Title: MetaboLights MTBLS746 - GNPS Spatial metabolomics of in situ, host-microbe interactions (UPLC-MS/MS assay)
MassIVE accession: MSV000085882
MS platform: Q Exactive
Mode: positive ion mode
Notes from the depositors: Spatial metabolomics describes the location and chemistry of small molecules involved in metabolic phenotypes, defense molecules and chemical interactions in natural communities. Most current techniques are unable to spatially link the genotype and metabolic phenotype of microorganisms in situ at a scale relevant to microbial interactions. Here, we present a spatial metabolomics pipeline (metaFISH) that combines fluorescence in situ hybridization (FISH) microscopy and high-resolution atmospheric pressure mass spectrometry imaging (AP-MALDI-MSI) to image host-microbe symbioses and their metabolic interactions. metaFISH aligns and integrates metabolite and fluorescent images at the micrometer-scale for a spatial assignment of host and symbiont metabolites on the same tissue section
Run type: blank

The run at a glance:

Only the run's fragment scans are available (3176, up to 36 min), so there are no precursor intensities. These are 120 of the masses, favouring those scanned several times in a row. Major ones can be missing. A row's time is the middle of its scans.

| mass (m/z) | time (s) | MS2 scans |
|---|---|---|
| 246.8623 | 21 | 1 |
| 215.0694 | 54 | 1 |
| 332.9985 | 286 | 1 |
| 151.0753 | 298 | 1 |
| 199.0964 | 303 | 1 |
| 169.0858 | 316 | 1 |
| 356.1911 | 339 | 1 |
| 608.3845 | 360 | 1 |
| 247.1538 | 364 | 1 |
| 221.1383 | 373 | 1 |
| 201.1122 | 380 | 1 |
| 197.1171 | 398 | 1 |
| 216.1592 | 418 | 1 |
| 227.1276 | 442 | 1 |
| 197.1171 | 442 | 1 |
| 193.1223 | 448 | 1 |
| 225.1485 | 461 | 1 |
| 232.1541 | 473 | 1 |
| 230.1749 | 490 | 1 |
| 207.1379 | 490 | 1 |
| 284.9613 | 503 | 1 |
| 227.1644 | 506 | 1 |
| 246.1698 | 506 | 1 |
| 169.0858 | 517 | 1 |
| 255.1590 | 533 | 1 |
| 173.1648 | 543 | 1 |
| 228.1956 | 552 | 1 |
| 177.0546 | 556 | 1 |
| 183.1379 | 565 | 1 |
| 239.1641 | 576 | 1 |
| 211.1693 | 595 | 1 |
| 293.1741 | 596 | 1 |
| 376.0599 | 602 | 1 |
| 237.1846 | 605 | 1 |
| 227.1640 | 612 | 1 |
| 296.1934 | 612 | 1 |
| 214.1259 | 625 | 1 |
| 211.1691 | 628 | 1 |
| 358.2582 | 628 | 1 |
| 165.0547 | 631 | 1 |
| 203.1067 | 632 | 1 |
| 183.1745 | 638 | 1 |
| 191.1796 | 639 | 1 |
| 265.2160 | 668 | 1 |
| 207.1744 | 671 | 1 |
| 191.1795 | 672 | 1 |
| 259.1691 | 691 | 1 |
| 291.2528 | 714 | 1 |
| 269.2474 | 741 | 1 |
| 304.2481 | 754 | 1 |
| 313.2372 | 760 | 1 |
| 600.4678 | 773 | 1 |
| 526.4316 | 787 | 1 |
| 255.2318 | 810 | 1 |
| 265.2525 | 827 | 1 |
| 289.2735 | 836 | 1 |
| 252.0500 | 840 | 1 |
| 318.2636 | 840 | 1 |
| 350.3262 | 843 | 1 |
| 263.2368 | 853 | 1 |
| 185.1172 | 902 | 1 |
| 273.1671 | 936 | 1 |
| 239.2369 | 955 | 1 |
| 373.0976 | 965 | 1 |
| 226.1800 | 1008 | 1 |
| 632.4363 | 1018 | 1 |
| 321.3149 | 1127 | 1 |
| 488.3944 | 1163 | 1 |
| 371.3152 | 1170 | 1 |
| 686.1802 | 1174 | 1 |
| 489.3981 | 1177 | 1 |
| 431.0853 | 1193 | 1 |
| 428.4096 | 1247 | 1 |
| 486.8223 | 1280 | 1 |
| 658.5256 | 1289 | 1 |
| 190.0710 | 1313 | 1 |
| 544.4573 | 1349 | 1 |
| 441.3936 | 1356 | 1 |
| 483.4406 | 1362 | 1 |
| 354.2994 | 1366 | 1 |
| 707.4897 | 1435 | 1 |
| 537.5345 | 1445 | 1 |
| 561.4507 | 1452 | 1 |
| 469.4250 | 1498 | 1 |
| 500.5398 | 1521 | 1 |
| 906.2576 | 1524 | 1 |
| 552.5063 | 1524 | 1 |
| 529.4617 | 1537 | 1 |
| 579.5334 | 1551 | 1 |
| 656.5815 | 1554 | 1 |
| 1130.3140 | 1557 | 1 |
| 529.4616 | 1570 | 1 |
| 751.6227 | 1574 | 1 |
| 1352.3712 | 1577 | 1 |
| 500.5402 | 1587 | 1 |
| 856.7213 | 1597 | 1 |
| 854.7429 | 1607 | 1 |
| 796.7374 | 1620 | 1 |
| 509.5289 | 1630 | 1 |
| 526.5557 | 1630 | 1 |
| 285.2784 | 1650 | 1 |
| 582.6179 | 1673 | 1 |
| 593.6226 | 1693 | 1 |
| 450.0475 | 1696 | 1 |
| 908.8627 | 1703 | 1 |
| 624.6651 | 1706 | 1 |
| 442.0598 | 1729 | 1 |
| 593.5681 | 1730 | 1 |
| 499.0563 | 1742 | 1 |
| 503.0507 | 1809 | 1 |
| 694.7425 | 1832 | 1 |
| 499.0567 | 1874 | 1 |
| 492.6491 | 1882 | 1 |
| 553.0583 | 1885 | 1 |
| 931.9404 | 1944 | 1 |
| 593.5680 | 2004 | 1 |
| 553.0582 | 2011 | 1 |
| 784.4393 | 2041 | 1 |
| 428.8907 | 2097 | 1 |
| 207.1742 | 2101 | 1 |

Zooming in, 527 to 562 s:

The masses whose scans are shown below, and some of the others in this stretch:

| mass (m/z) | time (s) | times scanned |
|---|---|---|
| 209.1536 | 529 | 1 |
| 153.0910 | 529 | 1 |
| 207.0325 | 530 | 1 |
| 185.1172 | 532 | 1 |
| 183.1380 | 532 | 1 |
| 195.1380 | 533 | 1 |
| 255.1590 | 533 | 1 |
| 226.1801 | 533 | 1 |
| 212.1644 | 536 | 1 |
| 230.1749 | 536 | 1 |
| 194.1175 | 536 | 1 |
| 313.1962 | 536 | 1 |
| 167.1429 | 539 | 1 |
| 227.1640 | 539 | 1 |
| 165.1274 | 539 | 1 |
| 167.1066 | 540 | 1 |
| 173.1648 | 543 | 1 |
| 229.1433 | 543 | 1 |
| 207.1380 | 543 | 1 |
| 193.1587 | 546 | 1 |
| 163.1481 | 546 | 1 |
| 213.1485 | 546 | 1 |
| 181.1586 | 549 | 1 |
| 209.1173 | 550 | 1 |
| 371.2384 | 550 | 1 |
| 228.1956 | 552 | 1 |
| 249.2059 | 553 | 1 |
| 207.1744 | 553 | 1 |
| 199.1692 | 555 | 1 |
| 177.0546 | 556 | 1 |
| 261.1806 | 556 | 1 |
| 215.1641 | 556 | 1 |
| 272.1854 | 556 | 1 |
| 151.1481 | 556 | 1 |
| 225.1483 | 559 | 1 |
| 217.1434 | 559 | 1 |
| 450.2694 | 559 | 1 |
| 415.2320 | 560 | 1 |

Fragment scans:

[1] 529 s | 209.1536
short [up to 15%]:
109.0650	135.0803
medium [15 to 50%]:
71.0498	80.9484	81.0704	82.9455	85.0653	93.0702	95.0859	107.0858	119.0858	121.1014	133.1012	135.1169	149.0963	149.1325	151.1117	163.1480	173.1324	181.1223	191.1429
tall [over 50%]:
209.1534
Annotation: The ion is C13H21O2+. (p = 1.00).
Peak formulas, by exact mass: 71.0498 = C4H7O+ | 81.0704 = C6H9+ | 85.0653 = C5H9O+ | 93.0702 = C7H9+ | 95.0859 = C7H11+ | 107.0858 = C8H11+ | 109.0650 = C7H9O+ | 119.0858 = C9H11+ loss of C4H10O2 | 121.1014 = C9H13+ loss of C4H8O2 | 133.1012 = C10H13+ loss of C3H8O2 | 135.0803 = C9H11O+ loss of C4H10O | 135.1169 = C10H15+ loss of C3H6O2 | 149.0963 = C10H13O+ loss of C3H8O | 149.1325 = C11H17+ loss of C2H4O2 | 151.1117 = C10H15O+ loss of C3H6O | 163.1480 = C12H19+ loss of CH2O2 | 173.1324 = C13H17+ loss of 2 H2O | 181.1223 = C11H17O2+ loss of C2H4 | 191.1429 = C13H19O+ loss of H2O | 209.1534 = C13H21O2+ (precursor)
Ranked candidates for C13H20O2 [M+H]+: CC(=O)C=CC12OC1(C)CCCC2(C)C 11% | 3,3,5-trimethyl-4-[(E)-3-oxobut-1-enyl]cyclohexan-1-one, CC(=O)C=CC1C(C)CC(=O)CC1(C)C 3% | other 86%

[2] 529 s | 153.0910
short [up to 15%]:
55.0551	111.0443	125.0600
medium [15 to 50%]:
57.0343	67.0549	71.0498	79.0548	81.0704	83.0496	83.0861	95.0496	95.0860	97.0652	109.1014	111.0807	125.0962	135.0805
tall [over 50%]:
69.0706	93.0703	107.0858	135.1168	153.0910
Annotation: The ion is C9H13O2+. (p = 1.00).
Peak formulas, by exact mass: 55.0551 = C4H7+ loss of C5H6O2 | 57.0343 = C3H5O+ loss of C6H8O | 67.0549 = C5H7+ loss of C4H6O2 | 69.0706 = C5H9+ loss of C4H4O2 | 71.0498 = C4H7O+ loss of C5H6O | 79.0548 = C6H7+ loss of C3H6O2 | 81.0704 = C6H9+ loss of C3H4O2 | 83.0496 = C5H7O+ loss of C4H6O | 83.0861 = C6H11+ loss of C3H2O2 | 93.0703 = C7H9+ loss of C2H4O2 | 95.0496 = C6H7O+ loss of C3H6O | 95.0860 = C7H11+ loss of C2H2O2 | 97.0652 = C6H9O+ loss of C3H4O | 107.0858 = C8H11+ loss of CH2O2 | 109.1014 = C8H13+ loss of CO2 | 111.0443 = C6H7O2+ loss of C3H6 | 111.0807 = C7H11O+ loss of C2H2O | 125.0600 = C7H9O2+ loss of C2H4 | 125.0962 = C8H13O+ loss of CO | 135.0805 = C9H11O+ loss of H2O | 153.0910 = C9H13O2+ (precursor)

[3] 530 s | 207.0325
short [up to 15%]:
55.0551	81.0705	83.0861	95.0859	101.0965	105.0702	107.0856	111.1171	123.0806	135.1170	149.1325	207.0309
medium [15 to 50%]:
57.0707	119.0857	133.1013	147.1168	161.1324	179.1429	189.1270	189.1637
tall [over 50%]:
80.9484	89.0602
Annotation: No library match. No formula scored well. Fragments with one fitting formula: 89.0602 C4H9O2+, 83.0861 C6H11+, 81.0705 C6H9+, 57.0707 C4H9+, 55.0551 C4H7+. Often a marker: 89.0602 (polyethylene glycol unit); isomers are possible.

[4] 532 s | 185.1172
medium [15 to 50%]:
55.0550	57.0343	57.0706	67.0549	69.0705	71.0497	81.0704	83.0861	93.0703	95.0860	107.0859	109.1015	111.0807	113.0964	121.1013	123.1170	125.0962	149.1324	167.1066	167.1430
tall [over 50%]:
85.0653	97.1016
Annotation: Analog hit: Dodecanedioic acid | O=C(O)CCCCCCCCCCC(=O)O | [M+H-H2O]+ | delta -28.0313 | -C2H4. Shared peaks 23, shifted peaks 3. That gives C10H17O3+. The link is tentative.
Peak formulas, by exact mass: 55.0550 = C4H7+ | 57.0343 = C3H5O+ | 57.0706 = C4H9+ | 67.0549 = C5H7+ | 69.0705 = C5H9+ | 71.0497 = C4H7O+ | 81.0704 = C6H9+ | 83.0861 = C6H11+ | 85.0653 = C5H9O+ | 93.0703 = C7H9+ loss of C3H8O3 | 95.0860 = C7H11+ loss of C3H6O3 | 97.1016 = C7H13+ loss of C3H4O3 | 107.0859 = C8H11+ loss of C2H6O3 | 109.1015 = C8H13+ loss of C2H4O3 | 111.0807 = C7H11O+ loss of C3H6O2 | 121.1013 = C9H13+ loss of CH2O2 + H2O | 123.1170 = C9H15+ loss of CH2O3 | 125.0962 = C8H13O+ loss of C2H4O2

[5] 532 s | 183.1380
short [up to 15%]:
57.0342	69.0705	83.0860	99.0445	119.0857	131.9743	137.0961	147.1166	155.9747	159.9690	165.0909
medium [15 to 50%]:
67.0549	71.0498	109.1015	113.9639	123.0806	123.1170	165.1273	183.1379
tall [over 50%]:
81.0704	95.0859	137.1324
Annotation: C11H19O2+; most likely C11H18O2 as [M+H]+. No structure assigned. (p = 0.87).
Peak formulas, by exact mass: 57.0342 = C3H5O+ | 67.0549 = C5H7+ | 69.0705 = C5H9+ | 71.0498 = C4H7O+ | 81.0704 = C6H9+ | 83.0860 = C6H11+ | 95.0859 = C7H11+ loss of C4H8O2 | 99.0445 = C5H7O2+ loss of C6H12 | 109.1015 = C8H13+ loss of C3H6O2 | 119.0857 = C9H11+ | 123.0806 = C8H11O+ loss of C3H8O | 123.1170 = C9H15+ loss of C2H4O2 | 137.0961 = C9H13O+ loss of C2H6O | 137.1324 = C10H17+ loss of CH2O2 | 147.1166 = C11H15+ loss of 2 H2O | 165.1273 = C11H17O+ loss of H2O | 183.1379 = C11H19O2+ (precursor)

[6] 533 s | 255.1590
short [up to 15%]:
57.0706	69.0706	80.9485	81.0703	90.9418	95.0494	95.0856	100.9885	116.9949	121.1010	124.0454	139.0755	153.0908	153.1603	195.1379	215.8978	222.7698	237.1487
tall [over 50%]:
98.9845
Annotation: Tentative composition C14H23O4+. This spectrum alone may not be enough to confirm it. Some main peaks are unassigned, so the spectrum may be mixed.

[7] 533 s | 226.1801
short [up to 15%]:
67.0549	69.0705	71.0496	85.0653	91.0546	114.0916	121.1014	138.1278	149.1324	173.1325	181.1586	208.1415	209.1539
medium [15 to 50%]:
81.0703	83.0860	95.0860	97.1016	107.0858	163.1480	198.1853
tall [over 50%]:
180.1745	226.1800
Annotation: The ion is C13H24NO2+. (p = 1.00).
Peak formulas, by exact mass: 67.0549 = C5H7+ | 69.0705 = C5H9+ | 71.0496 = C4H7O+ | 81.0703 = C6H9+ | 83.0860 = C6H11+ | 85.0653 = C5H9O+ | 91.0546 = C7H7+ | 95.0860 = C7H11+ | 97.1016 = C7H13+ | 107.0858 = C8H11+ | 114.0916 = C6H12NO+ | 121.1014 = C9H13+ | 138.1278 = C9H16N+ loss of C4H8O2 | 149.1324 = C11H17+ loss of C2H7NO2 | 163.1480 = C12H19+ loss of CH5NO2 | 173.1325 = C13H17+ loss of 2 H2O + NH3 | 180.1745 = C12H22N+ loss of CH2O2 | 181.1586 = C12H21O+ loss of CH3NO | 198.1853 = C12H24NO+ loss of CO | 209.1539 = C13H21O2+ loss of NH3 | 226.1800 = C13H24NO2+ (precursor)
Ranked candidates: 13-amino-13-oxotridecanoic acid, NC(=O)CCCCCCCCCCCC(=O)O as [M+H-H2O]+ (in silico) 9% | azacyclotetradecane-2,14-dione, O=C1CCCCCCCCCCCC(=O)N1 as [M+H]+ 3% | 12-(methylamino)-12-oxododecanoic acid, CNC(=O)CCCCCCCCCCC(=O)O as [M+H-H2O]+ 3% | other 85%

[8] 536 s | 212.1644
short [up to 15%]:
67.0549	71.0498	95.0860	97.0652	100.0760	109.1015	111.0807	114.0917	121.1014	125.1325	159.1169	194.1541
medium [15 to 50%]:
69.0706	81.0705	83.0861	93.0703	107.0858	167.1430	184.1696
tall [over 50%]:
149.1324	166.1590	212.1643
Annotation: The ion is C12H22NO2+. (p = 1.00).
Peak formulas, by exact mass: 67.0549 = C5H7+ | 69.0706 = C5H9+ | 71.0498 = C4H7O+ | 81.0705 = C6H9+ | 83.0861 = C6H11+ | 93.0703 = C7H9+ | 95.0860 = C7H11+ | 97.0652 = C6H9O+ | 100.0760 = C5H10NO+ | 107.0858 = C8H11+ | 109.1015 = C8H13+ | 111.0807 = C7H11O+ | 114.0917 = C6H12NO+ loss of C6H10O | 121.1014 = C9H13+ loss of C3H9NO2 | 125.1325 = C9H17+ loss of C3H5NO2 | 149.1324 = C11H17+ loss of CH5NO2 | 159.1169 = C12H15+ loss of 2 H2O + NH3 | 166.1590 = C11H20N+ loss of CH2O2 | 167.1430 = C11H19O+ loss of CH3NO | 184.1696 = C11H22NO+ loss of CO | 194.1541 = C12H20NO+ loss of H2O | 212.1643 = C12H22NO2+ (precursor)

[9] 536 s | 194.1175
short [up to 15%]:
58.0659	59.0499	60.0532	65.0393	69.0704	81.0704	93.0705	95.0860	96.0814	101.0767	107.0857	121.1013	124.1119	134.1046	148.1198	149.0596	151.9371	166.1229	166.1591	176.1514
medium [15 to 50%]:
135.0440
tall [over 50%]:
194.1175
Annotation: The ion is C11H16NO2+. (p = 0.95).
Peak formulas, by exact mass: 58.0659 = C3H8N+ | 59.0499 = C3H7O+ | 65.0393 = C5H5+ | 81.0704 = C6H9+ | 93.0705 = C7H9+ | 107.0857 = C8H11+ loss of C3H5NO2 | 121.1013 = C9H13+ loss of C2H3NO2 | 124.1119 = C8H14N+ loss of C3H2O2 | 135.0440 = C8H7O2+ loss of C3H9N | 149.0596 = C9H9O2+ loss of C2H7N | 166.1229 = C10H16NO+ loss of CO | 194.1175 = C11H16NO2+ (precursor)
Ranked candidates: 1,3-Benzodioxolylbutanamine, CCC(N)Cc1ccc2c(c1)OCO2 as [M+H]+ 15% | trimethyl-(2-oxo-2-phenoxyethyl)azanium, C[N+](C)(C)CC(=O)Oc1ccccc1 as [M]+ 3% | other 82%

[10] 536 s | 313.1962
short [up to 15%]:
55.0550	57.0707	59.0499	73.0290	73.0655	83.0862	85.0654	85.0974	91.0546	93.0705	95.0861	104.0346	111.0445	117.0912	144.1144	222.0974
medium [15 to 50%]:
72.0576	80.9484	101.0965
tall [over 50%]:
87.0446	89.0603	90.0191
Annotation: C12H29N2O7+; most likely C12H25NO7 as [M+NH4]+. No structure assigned. (p = 0.84).
Peak formulas, by exact mass: 55.0550 = C4H7+ | 57.0707 = C4H9+ | 59.0499 = C3H7O+ | 73.0290 = C3H5O2+ | 73.0655 = C4H9O+ | 83.0862 = C6H11+ | 85.0654 = C5H9O+ | 87.0446 = C4H7O2+ | 89.0603 = C4H9O2+ | 90.0191 = C2H4NO3+ | 91.0546 = C7H7+ | 93.0705 = C7H9+ | 95.0861 = C7H11+ | 101.0965 = C6H13O+ | 104.0346 = C3H6NO3+ | 111.0445 = C6H7O2+ | 117.0912 = C6H13O2+
Ranked candidates for C12H25NO7 [M+NH4]+: CCCCOCCOCCOCCOCCO[N+](=O)[O-] (in silico) 22% | other 78%

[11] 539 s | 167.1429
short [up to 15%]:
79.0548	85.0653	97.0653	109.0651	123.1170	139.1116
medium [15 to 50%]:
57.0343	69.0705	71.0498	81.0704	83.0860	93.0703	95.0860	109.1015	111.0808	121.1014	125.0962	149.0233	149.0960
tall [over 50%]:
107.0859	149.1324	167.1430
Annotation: The ion is C11H19O+. May be an in-source fragment. (p = 1.00).
Peak formulas, by exact mass: 57.0343 = C3H5O+ | 69.0705 = C5H9+ loss of C6H10O | 71.0498 = C4H7O+ loss of C7H12 | 79.0548 = C6H7+ loss of C5H12O | 81.0704 = C6H9+ loss of C5H10O | 83.0860 = C6H11+ loss of C5H8O | 85.0653 = C5H9O+ loss of C6H10 | 93.0703 = C7H9+ loss of C4H10O | 95.0860 = C7H11+ loss of C4H8O | 97.0653 = C6H9O+ loss of C5H10 | 107.0859 = C8H11+ loss of C3H8O | 109.0651 = C7H9O+ loss of C4H10 | 109.1015 = C8H13+ loss of C3H6O | 111.0808 = C7H11O+ loss of C4H8 | 121.1014 = C9H13+ loss of C2H6O | 123.1170 = C9H15+ loss of C2H4O | 125.0962 = C8H13O+ loss of C3H6 | 139.1116 = C9H15O+ loss of C2H4 | 149.1324 = C11H17+ loss of H2O | 167.1430 = C11H19O+ (precursor)

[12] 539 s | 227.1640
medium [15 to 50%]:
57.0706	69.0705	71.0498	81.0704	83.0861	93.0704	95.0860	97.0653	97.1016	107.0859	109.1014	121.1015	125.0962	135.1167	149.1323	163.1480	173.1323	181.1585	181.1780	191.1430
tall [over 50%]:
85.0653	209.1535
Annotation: The ion is C13H23O3+. (p = 1.00).
Peak formulas, by exact mass: 57.0706 = C4H9+ | 69.0705 = C5H9+ | 71.0498 = C4H7O+ | 81.0704 = C6H9+ | 83.0861 = C6H11+ | 85.0653 = C5H9O+ | 93.0704 = C7H9+ | 95.0860 = C7H11+ | 97.0653 = C6H9O+ | 97.1016 = C7H13+ | 107.0859 = C8H11+ | 109.1014 = C8H13+ | 121.1015 = C9H13+ | 125.0962 = C8H13O+ | 135.1167 = C10H15+ loss of C3H8O3 | 149.1323 = C11H17+ loss of C2H6O3 | 163.1480 = C12H19+ loss of CH2O2 + H2O | 173.1323 = C13H17+ loss of 3 H2O | 181.1585 = C12H21O+ loss of CH2O2 | 191.1430 = C13H19O+ loss of 2 H2O | 209.1535 = C13H21O2+ loss of H2O

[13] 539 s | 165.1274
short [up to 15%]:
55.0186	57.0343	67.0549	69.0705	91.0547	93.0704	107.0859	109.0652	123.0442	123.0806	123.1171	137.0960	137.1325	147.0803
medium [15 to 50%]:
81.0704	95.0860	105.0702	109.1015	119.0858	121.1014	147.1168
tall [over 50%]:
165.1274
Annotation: The ion is C11H17O+. (p = 1.00).
Peak formulas, by exact mass: 55.0186 = C3H3O+ | 57.0343 = C3H5O+ | 67.0549 = C5H7+ loss of C6H10O | 69.0705 = C5H9+ loss of C6H8O | 81.0704 = C6H9+ loss of C5H8O | 91.0547 = C7H7+ loss of C4H10O | 93.0704 = C7H9+ loss of C4H8O | 95.0860 = C7H11+ loss of C4H6O | 105.0702 = C8H9+ loss of C3H8O | 107.0859 = C8H11+ loss of C3H6O | 109.0652 = C7H9O+ loss of C4H8 | 109.1015 = C8H13+ loss of C3H4O | 119.0858 = C9H11+ loss of C2H6O | 121.1014 = C9H13+ loss of C2H4O | 123.0806 = C8H11O+ loss of C3H6 | 123.1171 = C9H15+ loss of C2H2O | 137.0960 = C9H13O+ loss of C2H4 | 137.1325 = C10H17+ loss of CO | 147.1168 = C11H15+ loss of H2O | 165.1274 = C11H17O+ (precursor)

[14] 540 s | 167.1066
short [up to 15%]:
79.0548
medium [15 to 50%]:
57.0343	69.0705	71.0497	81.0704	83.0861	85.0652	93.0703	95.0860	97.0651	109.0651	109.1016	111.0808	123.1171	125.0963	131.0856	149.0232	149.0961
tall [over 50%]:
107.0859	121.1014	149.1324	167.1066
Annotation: The ion is C10H15O2+. (p = 0.99).
Peak formulas, by exact mass: 57.0343 = C3H5O+ | 69.0705 = C5H9+ loss of C5H6O2 | 71.0497 = C4H7O+ loss of C6H8O | 79.0548 = C6H7+ loss of C4H8O2 | 81.0704 = C6H9+ loss of C4H6O2 | 83.0861 = C6H11+ loss of C4H4O2 | 85.0652 = C5H9O+ loss of C5H6O | 93.0703 = C7H9+ loss of C3H6O2 | 95.0860 = C7H11+ loss of C3H4O2 | 97.0651 = C6H9O+ loss of C4H6O | 107.0859 = C8H11+ loss of C2H4O2 | 109.0651 = C7H9O+ loss of C3H6O | 109.1016 = C8H13+ loss of C2H2O2 | 111.0808 = C7H11O+ loss of C3H4O | 121.1014 = C9H13+ loss of CH2O2 | 123.1171 = C9H15+ loss of CO2 | 125.0963 = C8H13O+ loss of C2H2O | 131.0856 = C10H11+ loss of 2 H2O | 149.0961 = C10H13O+ loss of H2O | 167.1066 = C10H15O2+ (precursor)

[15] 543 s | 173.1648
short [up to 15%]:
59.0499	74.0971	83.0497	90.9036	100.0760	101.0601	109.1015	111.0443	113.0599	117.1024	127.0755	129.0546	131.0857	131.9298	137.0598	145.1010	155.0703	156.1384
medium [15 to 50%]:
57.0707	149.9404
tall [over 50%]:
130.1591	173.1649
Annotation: C9H21N2O+; most likely C9H20N2O as [M+H]+. No structure assigned. (p = 0.96). Likely class: Organic carbonic acids and derivatives.
Peak formulas, by exact mass: 57.0707 = C4H9+ | 74.0971 = C4H12N+ loss of C5H9NO | 100.0760 = C5H10NO+ loss of C4H11N | 109.1015 = C8H13+ | 117.1024 = C5H13N2O+ loss of C4H8 | 130.1591 = C8H20N+ loss of HNCO | 156.1384 = C9H18NO+ loss of NH3 | 173.1649 = C9H21N2O+ (precursor)
Ranked candidates for C9H20N2O [M+H]+: 1,1-dibutylurea, CCCCN(CCCC)C(N)=O 26% | other 74%

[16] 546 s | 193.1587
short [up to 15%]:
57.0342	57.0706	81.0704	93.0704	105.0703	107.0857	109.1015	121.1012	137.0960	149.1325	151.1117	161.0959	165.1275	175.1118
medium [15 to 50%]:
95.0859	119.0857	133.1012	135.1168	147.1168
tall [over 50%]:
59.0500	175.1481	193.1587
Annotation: The ion is C13H21O+. (p = 1.00).
Peak formulas, by exact mass: 57.0342 = C3H5O+ | 57.0706 = C4H9+ | 59.0500 = C3H7O+ | 81.0704 = C6H9+ | 93.0704 = C7H9+ | 95.0859 = C7H11+ loss of C6H10O | 105.0703 = C8H9+ loss of C5H12O | 107.0857 = C8H11+ loss of C5H10O | 109.1015 = C8H13+ loss of C5H8O | 119.0857 = C9H11+ loss of C4H10O | 121.1012 = C9H13+ loss of C4H8O | 133.1012 = C10H13+ loss of C3H8O | 135.1168 = C10H15+ loss of C3H6O | 137.0960 = C9H13O+ loss of C4H8 | 147.1168 = C11H15+ loss of C2H6O | 149.1325 = C11H17+ loss of C2H4O | 151.1117 = C10H15O+ loss of C3H6 | 165.1275 = C11H17O+ loss of C2H4 | 175.1481 = C13H19+ loss of H2O | 193.1587 = C13H21O+ (precursor)

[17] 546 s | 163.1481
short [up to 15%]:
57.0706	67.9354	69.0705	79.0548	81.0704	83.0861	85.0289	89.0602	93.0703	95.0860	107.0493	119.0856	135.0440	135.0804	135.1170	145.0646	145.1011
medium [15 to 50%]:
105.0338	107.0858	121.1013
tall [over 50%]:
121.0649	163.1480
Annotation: The ion is C12H19+. This ion alone may not settle the call.

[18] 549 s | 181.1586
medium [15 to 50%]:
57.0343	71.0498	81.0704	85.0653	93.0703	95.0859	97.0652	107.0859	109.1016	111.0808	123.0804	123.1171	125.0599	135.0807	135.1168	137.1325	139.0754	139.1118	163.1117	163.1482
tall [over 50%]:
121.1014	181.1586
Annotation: C12H21O+; most likely C12H20O as [M+H]+. No structure assigned. (p = 0.75).
Peak formulas, by exact mass: 57.0343 = C3H5O+ | 71.0498 = C4H7O+ | 81.0704 = C6H9+ | 85.0653 = C5H9O+ loss of C7H12 | 93.0703 = C7H9+ loss of C5H12O | 95.0859 = C7H11+ loss of C5H10O | 97.0652 = C6H9O+ loss of C6H12 | 107.0859 = C8H11+ loss of C4H10O | 109.1016 = C8H13+ loss of C4H8O | 111.0808 = C7H11O+ loss of C5H10 | 121.1014 = C9H13+ loss of C3H8O | 123.0804 = C8H11O+ loss of C4H10 | 123.1171 = C9H15+ loss of C3H6O | 135.1168 = C10H15+ loss of C2H6O | 137.1325 = C10H17+ loss of C2H4O | 139.1118 = C9H15O+ loss of C3H6 | 163.1482 = C12H19+ loss of H2O | 181.1586 = C12H21O+ (precursor)

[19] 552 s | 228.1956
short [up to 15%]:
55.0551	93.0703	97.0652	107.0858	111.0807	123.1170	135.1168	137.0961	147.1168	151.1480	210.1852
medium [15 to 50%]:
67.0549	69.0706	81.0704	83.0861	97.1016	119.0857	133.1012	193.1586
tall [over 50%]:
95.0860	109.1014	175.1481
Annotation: The ion is C13H26NO2+. (p = 1.00). Likely class: Fatty Acyls.
Peak formulas, by exact mass: 55.0551 = C4H7+ | 67.0549 = C5H7+ | 69.0706 = C5H9+ | 81.0704 = C6H9+ | 83.0861 = C6H11+ | 93.0703 = C7H9+ | 95.0860 = C7H11+ | 97.0652 = C6H9O+ | 97.1016 = C7H13+ | 107.0858 = C8H11+ | 109.1014 = C8H13+ | 111.0807 = C7H11O+ | 119.0857 = C9H11+ | 123.1170 = C9H15+ | 133.1012 = C10H13+ | 135.1168 = C10H15+ | 147.1168 = C11H15+ | 151.1480 = C11H19+ loss of C2H7NO2 | 175.1481 = C13H19+ loss of 2 H2O + NH3 | 193.1586 = C13H21O+ loss of H2O + NH3 | 210.1852 = C13H24NO+ loss of H2O

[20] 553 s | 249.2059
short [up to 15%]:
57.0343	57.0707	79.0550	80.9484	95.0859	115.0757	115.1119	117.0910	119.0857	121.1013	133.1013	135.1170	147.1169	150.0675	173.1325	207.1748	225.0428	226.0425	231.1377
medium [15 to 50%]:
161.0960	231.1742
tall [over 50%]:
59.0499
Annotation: C13H29O4+; most likely C13H28O4 as [M+H]+. No structure assigned. (p = 0.97). Likely class: Organooxygen compounds.
Peak formulas, by exact mass: 57.0343 = C3H5O+ | 57.0707 = C4H9+ | 59.0499 = C3H7O+ | 115.0757 = C6H11O2+ | 121.1013 = C9H13+

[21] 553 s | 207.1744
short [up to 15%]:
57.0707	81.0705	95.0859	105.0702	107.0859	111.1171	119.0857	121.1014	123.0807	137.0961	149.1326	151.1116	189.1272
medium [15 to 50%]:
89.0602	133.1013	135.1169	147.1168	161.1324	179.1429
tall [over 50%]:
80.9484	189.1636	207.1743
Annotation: The ion is C14H23O+. (p = 1.00).
Peak formulas, by exact mass: 57.0707 = C4H9+ | 81.0705 = C6H9+ | 95.0859 = C7H11+ | 105.0702 = C8H9+ | 107.0859 = C8H11+ | 111.1171 = C8H15+ loss of C6H8O | 119.0857 = C9H11+ loss of C5H12O | 121.1014 = C9H13+ loss of C5H10O | 123.0807 = C8H11O+ loss of C6H12 | 133.1013 = C10H13+ loss of C4H10O | 135.1169 = C10H15+ loss of C4H8O | 137.0961 = C9H13O+ loss of C5H10 | 147.1168 = C11H15+ loss of C3H8O | 149.1326 = C11H17+ loss of C3H6O | 151.1116 = C10H15O+ loss of C4H8 | 161.1324 = C12H17+ loss of C2H6O | 179.1429 = C12H19O+ loss of C2H4 | 189.1636 = C14H21+ loss of H2O | 207.1743 = C14H23O+ (precursor)

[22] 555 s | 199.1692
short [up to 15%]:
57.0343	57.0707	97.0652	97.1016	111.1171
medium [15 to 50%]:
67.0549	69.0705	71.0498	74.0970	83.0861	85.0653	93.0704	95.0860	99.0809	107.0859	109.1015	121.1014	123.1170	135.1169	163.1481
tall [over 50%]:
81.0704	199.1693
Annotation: C12H23O2+; most likely C12H22O2 as [M+H]+. No structure assigned. (p = 0.96).
Peak formulas, by exact mass: 57.0343 = C3H5O+ | 57.0707 = C4H9+ | 67.0549 = C5H7+ | 69.0705 = C5H9+ | 71.0498 = C4H7O+ | 81.0704 = C6H9+ | 83.0861 = C6H11+ | 85.0653 = C5H9O+ | 93.0704 = C7H9+ | 95.0860 = C7H11+ | 97.0652 = C6H9O+ | 97.1016 = C7H13+ | 99.0809 = C6H11O+ | 107.0859 = C8H11+ | 109.1015 = C8H13+ loss of C4H10O2 | 111.1171 = C8H15+ loss of C4H8O2 | 121.1014 = C9H13+ | 123.1170 = C9H15+ loss of C3H8O2 | 135.1169 = C10H15+ | 163.1481 = C12H19+ loss of 2 H2O | 199.1693 = C12H23O2+ (precursor)

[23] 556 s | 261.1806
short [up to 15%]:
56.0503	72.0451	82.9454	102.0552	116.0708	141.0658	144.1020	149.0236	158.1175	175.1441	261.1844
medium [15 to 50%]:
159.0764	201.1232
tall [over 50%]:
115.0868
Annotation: The ion is C12H25N2O4+. (p = 0.97).
Peak formulas, by exact mass: 102.0552 = C4H8NO2+ | 115.0868 = C5H11N2O+ | 116.0708 = C5H10NO2+ | 141.0658 = C6H9N2O2+ | 144.1020 = C7H14NO2+ | 158.1175 = C8H16NO2+ | 159.0764 = C6H11N2O3+ | 201.1232 = C9H17N2O3+ loss of C3H8O | 261.1844 = C12H25N2O4+ (precursor)

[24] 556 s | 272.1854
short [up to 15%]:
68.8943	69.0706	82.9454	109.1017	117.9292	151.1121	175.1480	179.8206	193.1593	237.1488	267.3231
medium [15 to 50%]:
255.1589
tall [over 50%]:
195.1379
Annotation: The ion is C14H26NO4+. (p = 1.00).
Peak formulas, by exact mass: 195.1379 = C12H19O2+ loss of C2H7NO2 | 237.1488 = C14H21O3+ loss of H2O + NH3 | 255.1589 = C14H23O4+ loss of NH3

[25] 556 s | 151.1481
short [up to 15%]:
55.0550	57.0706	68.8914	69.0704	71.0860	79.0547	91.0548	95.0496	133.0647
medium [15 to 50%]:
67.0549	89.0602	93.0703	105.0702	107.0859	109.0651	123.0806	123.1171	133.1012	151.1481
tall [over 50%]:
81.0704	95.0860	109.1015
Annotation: The ion is C11H19+. (p = 1.00).
Peak formulas, by exact mass: 57.0706 = C4H9+ loss of C7H10 | 67.0549 = C5H7+ loss of C6H12 | 69.0704 = C5H9+ loss of C6H10 | 79.0547 = C6H7+ loss of C5H12 | 81.0704 = C6H9+ loss of C5H10 | 93.0703 = C7H9+ loss of C4H10 | 95.0860 = C7H11+ loss of C4H8 | 107.0859 = C8H11+ loss of C3H8 | 109.1015 = C8H13+ loss of C3H6 | 123.1171 = C9H15+ loss of C2H4 | 151.1481 = C11H19+ (precursor)

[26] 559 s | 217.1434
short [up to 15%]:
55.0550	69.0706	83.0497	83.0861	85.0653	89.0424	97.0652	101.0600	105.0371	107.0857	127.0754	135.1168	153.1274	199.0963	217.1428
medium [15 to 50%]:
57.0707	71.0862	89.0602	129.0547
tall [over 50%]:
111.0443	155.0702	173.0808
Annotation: C11H21O4+; most likely C11H20O4 as [M+H]+. No structure assigned. (p = 0.96).
Peak formulas, by exact mass: 57.0707 = C4H9+ | 69.0706 = C5H9+ | 71.0862 = C5H11+ | 83.0497 = C5H7O+ | 83.0861 = C6H11+ | 85.0653 = C5H9O+ | 89.0602 = C4H9O2+ | 101.0600 = C5H9O2+ | 111.0443 = C6H7O2+ | 129.0547 = C6H9O3+ loss of C5H12O | 135.1168 = C10H15+ | 153.1274 = C10H17O+ loss of CH2O2 + H2O | 155.0702 = C8H11O3+ | 173.0808 = C8H13O4+ loss of C3H8 | 217.1428 = C11H21O4+ (precursor)

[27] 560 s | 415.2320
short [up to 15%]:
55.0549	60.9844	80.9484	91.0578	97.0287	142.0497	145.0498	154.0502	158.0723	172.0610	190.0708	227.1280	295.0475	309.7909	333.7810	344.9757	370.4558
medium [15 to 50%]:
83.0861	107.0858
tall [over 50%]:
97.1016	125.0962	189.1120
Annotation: The ion is C21H35O8+. A better scan would help confirm this. (p = 0.91).
Peak formulas, by exact mass: 55.0549 = C4H7+ | 83.0861 = C6H11+ | 97.0287 = C5H5O2+ | 97.1016 = C7H13+ | 107.0858 = C8H11+ | 125.0962 = C8H13O+ | 145.0498 = C6H9O4+ | 189.1120 = C9H17O4+ | 227.1280 = C12H19O4+

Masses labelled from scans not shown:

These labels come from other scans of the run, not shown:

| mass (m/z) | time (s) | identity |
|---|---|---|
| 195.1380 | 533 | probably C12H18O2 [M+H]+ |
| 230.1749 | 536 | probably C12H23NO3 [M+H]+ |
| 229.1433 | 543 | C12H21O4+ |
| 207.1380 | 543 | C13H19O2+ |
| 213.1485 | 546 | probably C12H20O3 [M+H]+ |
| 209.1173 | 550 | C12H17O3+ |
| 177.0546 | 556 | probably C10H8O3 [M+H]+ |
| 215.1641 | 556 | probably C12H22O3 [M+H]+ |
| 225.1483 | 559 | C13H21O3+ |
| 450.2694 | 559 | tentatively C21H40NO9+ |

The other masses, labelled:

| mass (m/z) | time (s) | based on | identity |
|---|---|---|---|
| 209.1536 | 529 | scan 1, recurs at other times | C13H21O2+ (perhaps background, or a peak's tail) |
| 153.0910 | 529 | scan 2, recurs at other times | C9H13O2+ (perhaps background, or a peak's tail) |
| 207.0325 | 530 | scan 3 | unknown |
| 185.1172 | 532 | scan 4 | C10H17O3+ |
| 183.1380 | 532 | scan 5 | probably C11H18O2 [M+H]+ |
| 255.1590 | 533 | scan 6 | tentatively C14H23O4+ (the spectrum may be mixed) |
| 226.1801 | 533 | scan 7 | C13H24NO2+ |
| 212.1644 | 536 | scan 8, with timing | probably [M+NH4]+ of the molecule that gives 195.1380 (C12H18O2) |
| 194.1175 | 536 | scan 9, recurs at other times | C11H16NO2+ (perhaps background, or a peak's tail) |
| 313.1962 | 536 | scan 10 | probably C12H25NO7 [M+NH4]+ |
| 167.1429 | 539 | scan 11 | C11H19O+ |
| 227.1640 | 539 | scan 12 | C13H23O3+ |
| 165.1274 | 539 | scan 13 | C11H17O+ |
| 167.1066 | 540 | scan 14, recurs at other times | C10H15O2+ (perhaps background, or a peak's tail) |
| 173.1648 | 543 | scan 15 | probably C9H20N2O [M+H]+ |
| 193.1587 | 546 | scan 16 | C13H21O+ |
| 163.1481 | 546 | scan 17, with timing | probably [M+H-H2O]+ of the molecule that gives 181.1586 (C12H20O) |
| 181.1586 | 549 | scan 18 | probably C12H20O [M+H]+ |
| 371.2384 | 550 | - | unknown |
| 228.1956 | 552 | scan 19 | C13H26NO2+ |
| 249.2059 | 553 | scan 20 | probably C13H28O4 [M+H]+ |
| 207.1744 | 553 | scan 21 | C14H23O+ |
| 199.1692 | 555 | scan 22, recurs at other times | probably C12H22O2 [M+H]+ (perhaps background, or a peak's tail) |
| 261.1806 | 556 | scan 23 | C12H25N2O4+ |
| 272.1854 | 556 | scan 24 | C14H26NO4+ |
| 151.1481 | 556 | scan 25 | C11H19+ |
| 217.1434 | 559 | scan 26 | probably C11H20O4 [M+H]+ |
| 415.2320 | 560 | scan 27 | probably C21H35O8+ |

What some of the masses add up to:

- At 533 s, 2 masses probably come from one molecule, C12H18O2: 195.1380 [M+H]+ and 212.1644 [M+NH4]+.
- At 549 s, 2 masses probably come from one molecule, C12H20O: 181.1586 [M+H]+ and 163.1481 [M+H-H2O]+.